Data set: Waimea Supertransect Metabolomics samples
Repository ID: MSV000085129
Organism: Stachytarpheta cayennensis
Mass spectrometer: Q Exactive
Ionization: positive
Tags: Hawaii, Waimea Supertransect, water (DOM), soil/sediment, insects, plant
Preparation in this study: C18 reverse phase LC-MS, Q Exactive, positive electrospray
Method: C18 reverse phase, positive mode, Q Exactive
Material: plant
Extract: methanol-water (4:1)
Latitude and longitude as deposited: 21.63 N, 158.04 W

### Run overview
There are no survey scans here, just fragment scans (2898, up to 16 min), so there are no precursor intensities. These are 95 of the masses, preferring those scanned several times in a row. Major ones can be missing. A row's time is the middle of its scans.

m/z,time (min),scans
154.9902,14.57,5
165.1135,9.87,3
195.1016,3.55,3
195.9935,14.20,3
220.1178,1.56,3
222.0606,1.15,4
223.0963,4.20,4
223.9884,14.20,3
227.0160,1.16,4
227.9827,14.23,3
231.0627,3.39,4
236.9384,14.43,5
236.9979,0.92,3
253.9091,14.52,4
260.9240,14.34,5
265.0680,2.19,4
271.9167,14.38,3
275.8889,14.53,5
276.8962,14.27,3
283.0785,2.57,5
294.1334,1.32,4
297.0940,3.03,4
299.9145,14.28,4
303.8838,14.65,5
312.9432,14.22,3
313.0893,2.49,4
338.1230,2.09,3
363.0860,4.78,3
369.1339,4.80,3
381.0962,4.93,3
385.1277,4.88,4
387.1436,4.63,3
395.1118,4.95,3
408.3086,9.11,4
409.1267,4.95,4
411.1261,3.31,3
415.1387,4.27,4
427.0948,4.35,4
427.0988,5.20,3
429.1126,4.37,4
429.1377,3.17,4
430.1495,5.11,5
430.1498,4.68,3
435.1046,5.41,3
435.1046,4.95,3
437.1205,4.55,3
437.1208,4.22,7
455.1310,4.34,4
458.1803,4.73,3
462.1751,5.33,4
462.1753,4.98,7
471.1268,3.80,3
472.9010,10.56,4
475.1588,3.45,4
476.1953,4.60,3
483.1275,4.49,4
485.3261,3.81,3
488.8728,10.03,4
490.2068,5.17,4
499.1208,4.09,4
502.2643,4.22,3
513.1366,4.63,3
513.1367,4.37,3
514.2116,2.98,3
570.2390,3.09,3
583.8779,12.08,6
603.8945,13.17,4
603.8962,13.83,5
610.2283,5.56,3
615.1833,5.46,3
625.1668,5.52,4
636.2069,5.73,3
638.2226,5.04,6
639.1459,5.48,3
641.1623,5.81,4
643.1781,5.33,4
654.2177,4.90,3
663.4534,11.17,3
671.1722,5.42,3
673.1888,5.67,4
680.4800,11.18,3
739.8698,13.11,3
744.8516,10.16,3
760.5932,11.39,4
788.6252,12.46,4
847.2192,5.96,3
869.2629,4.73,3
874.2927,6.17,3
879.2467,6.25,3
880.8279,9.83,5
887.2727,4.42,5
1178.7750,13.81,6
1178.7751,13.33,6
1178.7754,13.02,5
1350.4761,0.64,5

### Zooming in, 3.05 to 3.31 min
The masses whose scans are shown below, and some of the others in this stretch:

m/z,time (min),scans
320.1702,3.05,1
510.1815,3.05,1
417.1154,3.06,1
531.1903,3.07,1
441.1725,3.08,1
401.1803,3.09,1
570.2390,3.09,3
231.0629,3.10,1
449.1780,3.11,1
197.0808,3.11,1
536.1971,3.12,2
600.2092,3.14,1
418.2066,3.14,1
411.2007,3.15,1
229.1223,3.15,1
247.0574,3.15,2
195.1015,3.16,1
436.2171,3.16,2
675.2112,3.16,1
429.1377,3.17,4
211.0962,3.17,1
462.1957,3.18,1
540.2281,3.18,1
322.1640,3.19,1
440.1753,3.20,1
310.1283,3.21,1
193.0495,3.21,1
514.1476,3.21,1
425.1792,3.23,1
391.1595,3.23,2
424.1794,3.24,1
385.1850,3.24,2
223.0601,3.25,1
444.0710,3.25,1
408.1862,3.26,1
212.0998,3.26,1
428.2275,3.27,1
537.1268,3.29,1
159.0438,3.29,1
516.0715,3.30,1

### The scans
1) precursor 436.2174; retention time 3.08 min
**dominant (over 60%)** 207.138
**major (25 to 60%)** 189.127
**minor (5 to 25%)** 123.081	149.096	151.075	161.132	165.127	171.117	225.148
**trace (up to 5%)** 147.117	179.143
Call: C19H34NO10+; most likely C19H30O10 as [M+NH4]+. No structure assigned. Confidence 0.98.
Fragment ions: 225.148 C13H21O3+ | 207.138 C13H19O2+ | 189.127 C13H17O+ | 179.143 C12H19O+ | 171.117 C13H15+ | 165.127 C11H17O+ | 161.132 C12H17+ | 151.075 C9H11O2+ | 149.096 C10H13O+ | 123.081 C8H11O+

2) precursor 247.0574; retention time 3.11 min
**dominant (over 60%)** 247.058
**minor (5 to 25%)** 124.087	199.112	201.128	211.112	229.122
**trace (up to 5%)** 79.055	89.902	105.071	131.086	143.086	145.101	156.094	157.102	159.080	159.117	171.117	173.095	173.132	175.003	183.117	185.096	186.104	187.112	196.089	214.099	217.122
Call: Composition C11H12NaO5+; not identified further. This scan alone may not settle the call.

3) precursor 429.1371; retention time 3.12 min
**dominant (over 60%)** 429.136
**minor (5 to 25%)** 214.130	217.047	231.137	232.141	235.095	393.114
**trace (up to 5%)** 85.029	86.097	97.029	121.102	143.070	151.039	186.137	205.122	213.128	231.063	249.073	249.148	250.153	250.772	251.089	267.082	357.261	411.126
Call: Fragments with one fitting formula: 121.102 C9H13+, 97.029 C5H5O2+, 86.097 C5H12N+, 85.029 C4H5O2+.

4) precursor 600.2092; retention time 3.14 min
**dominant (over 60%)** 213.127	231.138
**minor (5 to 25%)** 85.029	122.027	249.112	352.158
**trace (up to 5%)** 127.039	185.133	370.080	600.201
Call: Tentative composition C27H38NO12S+. Confidence 0.53.
Fragment ions: 352.158 C18H26NO4S+ | 231.138 C15H19O2+ | 213.127 C15H17O+ | 185.133 C14H17+ | 127.039 C6H7O3+ | 122.027 C3H8NO2S+ | 85.029 C4H5O2+

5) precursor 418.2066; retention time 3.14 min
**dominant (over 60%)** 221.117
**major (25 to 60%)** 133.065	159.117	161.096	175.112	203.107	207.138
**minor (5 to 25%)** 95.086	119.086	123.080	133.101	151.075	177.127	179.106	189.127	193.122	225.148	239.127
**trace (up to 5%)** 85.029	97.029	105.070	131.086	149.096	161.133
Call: C19H32NO9+; most likely C19H28O9 as [M+NH4]+. No structure assigned. Confidence 0.97.
Fragment ions: 239.127 C13H19O4+ | 225.148 C13H21O3+ | 221.117 C13H17O3+ | 207.138 C13H19O2+ | 203.107 C13H15O2+ | 189.127 C13H17O+ | 179.106 C11H15O2+ | 177.127 C12H17O+ | 175.112 C12H15O+ | 161.096 C11H13O+ | 159.117 C12H15+ | 151.075 C9H11O2+ | 149.096 C10H13O+ | 133.101 C10H13+ | 133.065 C9H9O+ | 131.086 C10H11+ | 123.080 C8H11O+ | 119.086 C9H11+ | 105.070 C8H9+ | 95.086 C7H11+

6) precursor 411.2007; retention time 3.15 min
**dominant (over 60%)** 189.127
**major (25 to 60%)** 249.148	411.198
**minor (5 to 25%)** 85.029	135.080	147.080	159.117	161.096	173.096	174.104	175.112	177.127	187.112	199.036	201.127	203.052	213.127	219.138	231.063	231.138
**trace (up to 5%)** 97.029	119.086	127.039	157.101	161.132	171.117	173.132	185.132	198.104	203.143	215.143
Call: C21H31O8+; most likely C21H30O8 as [M+H]+. No structure assigned. Confidence 0.77.
Fragment ions: 411.198 C21H31O8+ precursor | 249.148 C15H21O3+ | 231.138 C15H19O2+ | 219.138 C14H19O2+ | 213.127 C15H17O+ | 203.143 C14H19O+ | 201.127 C14H17O+ | 189.127 C13H17O+ | 187.112 C13H15O+ | 185.132 C14H17+ | 177.127 C12H17O+ | 175.112 C12H15O+ | 174.104 C12H14O+• | 173.096 C12H13O+ | 171.117 C13H15+ | 161.132 C12H17+ | 161.096 C11H13O+ | 159.117 C12H15+ | 147.080 C10H11O+ | 135.080 C9H11O+ | 119.086 C9H11+ | 85.029 C4H5O2+

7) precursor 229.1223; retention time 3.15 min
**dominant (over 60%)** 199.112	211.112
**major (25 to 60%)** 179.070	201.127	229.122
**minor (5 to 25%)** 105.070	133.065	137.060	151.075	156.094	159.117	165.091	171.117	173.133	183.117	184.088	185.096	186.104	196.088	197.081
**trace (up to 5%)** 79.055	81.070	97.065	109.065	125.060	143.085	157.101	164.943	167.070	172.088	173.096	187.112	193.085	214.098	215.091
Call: Composition C15H17O2+; not identified further. Confidence 1.00.
Fragment ions: 229.122 C15H17O2+ precursor | 211.112 C15H15O+ | 201.127 C14H17O+ | 199.112 C14H15O+ | 187.112 C13H15O+ | 186.104 C13H14O+• | 185.096 C13H13O+ | 183.117 C14H15+ | 173.133 C13H17+ | 171.117 C13H15+ | 165.091 C10H13O2+ | 159.117 C12H15+ | 151.075 C9H11O2+ | 137.060 C8H9O2+ | 133.065 C9H9O+ | 125.060 C7H9O2+ | 109.065 C7H9O+ | 105.070 C8H9+ | 81.070 C6H9+

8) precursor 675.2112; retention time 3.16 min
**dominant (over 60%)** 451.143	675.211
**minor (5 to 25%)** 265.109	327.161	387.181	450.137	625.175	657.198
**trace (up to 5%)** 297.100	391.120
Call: Candidate ion formulas, none certain: C28H34F3N4O12+ 0.47; C30H37F2O15+ 0.47.

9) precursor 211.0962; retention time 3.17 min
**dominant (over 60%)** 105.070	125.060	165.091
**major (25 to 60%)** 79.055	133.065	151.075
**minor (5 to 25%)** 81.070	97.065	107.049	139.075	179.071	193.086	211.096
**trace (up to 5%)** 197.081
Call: Composition C11H15O4+; not identified further. Confidence 1.00.
Fragment ions: 211.096 C11H15O4+ precursor | 193.086 C11H13O3+ | 179.071 C10H11O3+ | 165.091 C10H13O2+ | 151.075 C9H11O2+ | 139.075 C8H11O2+ | 133.065 C9H9O+ | 125.060 C7H9O2+ | 107.049 C7H7O+ | 105.070 C8H9+ | 97.065 C6H9O+ | 81.070 C6H9+ | 79.055 C6H7+
Ranked candidates for C11H14O4 [M+H]+: COC(=O)C1CC=CC2(C)COC(=O)C12 (0.04) | COC(=O)C1CC=CC2C(C)OC(=O)C12 (0.03) | COC(=O)C1COC(=O)C2=C(C)CCC21 (in silico) (0.03) | other (0.90)

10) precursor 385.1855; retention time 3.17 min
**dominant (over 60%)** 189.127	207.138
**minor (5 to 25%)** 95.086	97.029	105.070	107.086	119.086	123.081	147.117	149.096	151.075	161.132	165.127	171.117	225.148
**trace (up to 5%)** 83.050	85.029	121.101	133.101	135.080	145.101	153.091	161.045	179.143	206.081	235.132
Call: C19H29O8+; most likely C19H28O8 as [M+H]+. No structure assigned. Confidence 0.75.
Fragment ions: 207.138 C13H19O2+ | 189.127 C13H17O+ | 179.143 C12H19O+ | 171.117 C13H15+ | 165.127 C11H17O+ | 161.132 C12H17+ | 151.075 C9H11O2+ | 149.096 C10H13O+ | 147.117 C11H15+ | 145.101 C11H13+ | 135.080 C9H11O+ | 123.081 C8H11O+ | 121.101 C9H13+ | 119.086 C9H11+ | 107.086 C8H11+ | 105.070 C8H9+ | 97.029 C5H5O2+ | 95.086 C7H11+ | 85.029 C4H5O2+

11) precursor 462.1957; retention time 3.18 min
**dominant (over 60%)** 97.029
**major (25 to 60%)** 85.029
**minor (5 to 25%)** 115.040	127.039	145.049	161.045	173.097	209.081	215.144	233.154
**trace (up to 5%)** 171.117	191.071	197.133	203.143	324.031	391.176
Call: C20H32NO11+; most likely C20H28O11 as [M+NH4]+. No structure assigned. Confidence 0.93. Likely class: Organooxygen compounds.
Fragment ions: 233.154 C15H21O2+ | 215.144 C15H19O+ | 209.081 C11H13O4+ | 191.071 C11H11O3+ | 173.097 C12H13O+ | 161.045 C6H9O5+ | 145.049 C6H9O4+ | 127.039 C6H7O3+ | 115.040 C5H7O3+ | 97.029 C5H5O2+ | 85.029 C4H5O2+

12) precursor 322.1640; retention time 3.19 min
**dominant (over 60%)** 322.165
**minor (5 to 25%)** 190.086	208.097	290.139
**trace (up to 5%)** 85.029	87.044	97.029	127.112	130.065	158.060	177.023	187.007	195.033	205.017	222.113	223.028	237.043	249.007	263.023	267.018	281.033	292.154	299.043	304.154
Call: Tentative composition C17H24NO5+. Confidence 0.60.
Fragment ions: 322.165 C17H24NO5+ precursor | 292.154 C16H22NO4+ | 290.139 C16H20NO4+ | 222.113 C12H16NO3+ | 208.097 C11H14NO3+ | 190.086 C11H12NO2+ | 158.060 C10H8NO+ | 130.065 C9H8N+ | 127.112 C8H15O+ | 97.029 C5H5O2+

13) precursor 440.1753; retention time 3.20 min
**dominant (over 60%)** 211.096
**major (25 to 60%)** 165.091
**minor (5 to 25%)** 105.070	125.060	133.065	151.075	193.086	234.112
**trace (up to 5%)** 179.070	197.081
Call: C17H30NO12+; most likely C17H26O12 as [M+NH4]+. No structure assigned. Confidence 0.87.
Fragment ions: 234.112 C13H16NO3+ | 211.096 C11H15O4+ | 197.081 C10H13O4+ | 193.086 C11H13O3+ | 165.091 C10H13O2+ | 151.075 C9H11O2+ | 133.065 C9H9O+ | 125.060 C7H9O2+ | 105.070 C8H9+

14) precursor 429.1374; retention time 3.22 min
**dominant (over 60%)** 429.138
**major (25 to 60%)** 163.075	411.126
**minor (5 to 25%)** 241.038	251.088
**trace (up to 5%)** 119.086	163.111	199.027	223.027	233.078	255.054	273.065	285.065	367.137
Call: Composition C17H26NaO11+; not identified further. This scan alone may not settle the call.

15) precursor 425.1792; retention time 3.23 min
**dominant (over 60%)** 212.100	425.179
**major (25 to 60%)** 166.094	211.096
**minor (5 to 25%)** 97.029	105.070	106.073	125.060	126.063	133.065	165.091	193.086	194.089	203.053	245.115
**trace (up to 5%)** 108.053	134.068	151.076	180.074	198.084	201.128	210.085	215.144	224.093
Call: Tentative composition C19H30NaO9+. This scan alone may not settle the call.

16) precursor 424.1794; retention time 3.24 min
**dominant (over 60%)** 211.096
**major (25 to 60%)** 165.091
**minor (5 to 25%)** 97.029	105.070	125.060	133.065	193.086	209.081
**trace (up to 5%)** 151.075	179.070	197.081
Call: Tentative composition C17H30NO11+. Confidence 0.61.
Fragment ions: 211.096 C11H15O4+ | 209.081 C11H13O4+ | 193.086 C11H13O3+ | 165.091 C10H13O2+ | 151.075 C9H11O2+ | 133.065 C9H9O+ | 125.060 C7H9O2+ | 105.070 C8H9+ | 97.029 C5H5O2+

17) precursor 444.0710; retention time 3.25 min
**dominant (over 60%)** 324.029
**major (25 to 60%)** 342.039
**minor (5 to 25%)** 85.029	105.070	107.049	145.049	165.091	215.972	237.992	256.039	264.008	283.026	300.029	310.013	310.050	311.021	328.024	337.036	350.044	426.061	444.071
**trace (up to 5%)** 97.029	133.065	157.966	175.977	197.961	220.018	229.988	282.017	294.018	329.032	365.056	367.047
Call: Probably not a sample metabolite as such: iron adduct ion, FeC17H24O10+. Confidence 0.55.

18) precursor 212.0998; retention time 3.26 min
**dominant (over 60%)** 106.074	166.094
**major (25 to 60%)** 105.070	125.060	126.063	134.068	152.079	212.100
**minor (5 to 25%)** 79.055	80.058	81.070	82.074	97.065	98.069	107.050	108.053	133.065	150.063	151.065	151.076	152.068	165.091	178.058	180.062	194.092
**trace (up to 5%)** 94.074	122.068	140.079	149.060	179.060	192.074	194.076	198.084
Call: Composition C11H15O4+; not identified further. The selected precursor is its M+1 isotope peak.

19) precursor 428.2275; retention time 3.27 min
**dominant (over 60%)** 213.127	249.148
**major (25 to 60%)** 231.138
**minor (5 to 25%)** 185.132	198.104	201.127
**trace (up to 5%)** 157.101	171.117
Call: Tentatively Pteroside D, Cc1cc2c(c(C)c1CCOC1OC(CO)C(O)C(O)C1O)C(=O)C(C)(C)C2O or a related isomer (C21H30O8, [M+NH4]+). Confidence 0.50.
Fragment ions: 249.148 C15H21O3+ | 231.138 C15H19O2+ | 213.127 C15H17O+ | 201.127 C14H17O+ | 198.104 C14H14O+• | 185.132 C14H17+ | 157.101 C12H13+
Ranked candidates for C21H30O8 [M+NH4]+: Pteroside D, Cc1cc2c(c(C)c1CCOC1OC(CO)C(O)C(O)C1O)C(=O)C(C)(C)C2O (0.31) | Pteroside A, Cc1cc2c(c(C)c1CCOC1OC(CO)C(O)C(O)C1O)C(=O)C(C)(CO)C2 (0.24) | Cc1cc2c(c(CO)c1CCOC1OC(CO)C(O)C(O)C1O)C(=O)C(C)C2C (0.04) | other (0.41)

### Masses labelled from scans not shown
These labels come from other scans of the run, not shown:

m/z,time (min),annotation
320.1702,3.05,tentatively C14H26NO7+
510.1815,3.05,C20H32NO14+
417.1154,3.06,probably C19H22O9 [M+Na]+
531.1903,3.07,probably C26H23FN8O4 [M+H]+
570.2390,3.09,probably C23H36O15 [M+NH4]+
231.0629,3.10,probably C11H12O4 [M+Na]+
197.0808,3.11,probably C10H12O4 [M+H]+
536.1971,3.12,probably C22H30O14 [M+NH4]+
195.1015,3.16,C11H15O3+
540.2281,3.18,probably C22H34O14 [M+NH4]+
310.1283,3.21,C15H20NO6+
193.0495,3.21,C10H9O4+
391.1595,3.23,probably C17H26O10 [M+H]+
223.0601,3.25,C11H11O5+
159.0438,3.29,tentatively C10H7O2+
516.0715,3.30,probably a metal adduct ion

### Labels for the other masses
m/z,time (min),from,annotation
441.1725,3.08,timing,probably [M+Na]+ of the molecule that gives 436.2171 (C19H30O10)
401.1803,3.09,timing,probably [M+H-H2O]+ of the molecule that gives 436.2171 (C19H30O10)
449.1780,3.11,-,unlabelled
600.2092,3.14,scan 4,tentatively C27H38NO12S+
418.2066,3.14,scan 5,probably C19H28O9 [M+NH4]+
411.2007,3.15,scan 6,probably C21H30O8 [M+H]+
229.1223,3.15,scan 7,C15H17O2+
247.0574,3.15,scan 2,probably C11H12NaO5+
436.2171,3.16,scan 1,probably C19H30O10 [M+NH4]+
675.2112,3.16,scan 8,unlabelled
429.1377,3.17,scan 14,probably C17H26NaO11+
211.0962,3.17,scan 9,C11H15O4+
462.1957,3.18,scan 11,probably C20H28O11 [M+NH4]+
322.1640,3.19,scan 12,tentatively C17H24NO5+
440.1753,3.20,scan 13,probably C17H26O12 [M+NH4]+
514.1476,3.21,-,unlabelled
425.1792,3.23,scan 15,tentatively C19H30NaO9+
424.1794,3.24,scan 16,tentatively C17H30NO11+
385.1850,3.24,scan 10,probably C19H28O8 [M+H]+
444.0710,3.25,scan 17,probably an iron adduct ion
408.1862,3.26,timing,probably [M+NH4]+ of the molecule that gives 391.1595 (C17H26O10)
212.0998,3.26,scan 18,perhaps an isotope peak of C11H15O4+
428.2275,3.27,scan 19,"tentatively Pteroside D or an isomer, C21H30O8 [M+NH4]+"
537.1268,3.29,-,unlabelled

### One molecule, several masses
- At 3.16 min, 3 masses probably come from one molecule, C19H30O10: 436.2171 [M+NH4]+, 441.1725 [M+Na]+ and 401.1803 [M+H-H2O]+.
- At 3.23 min, 2 masses probably come from one molecule, C17H26O10: 391.1595 [M+H]+ and 408.1862 [M+NH4]+.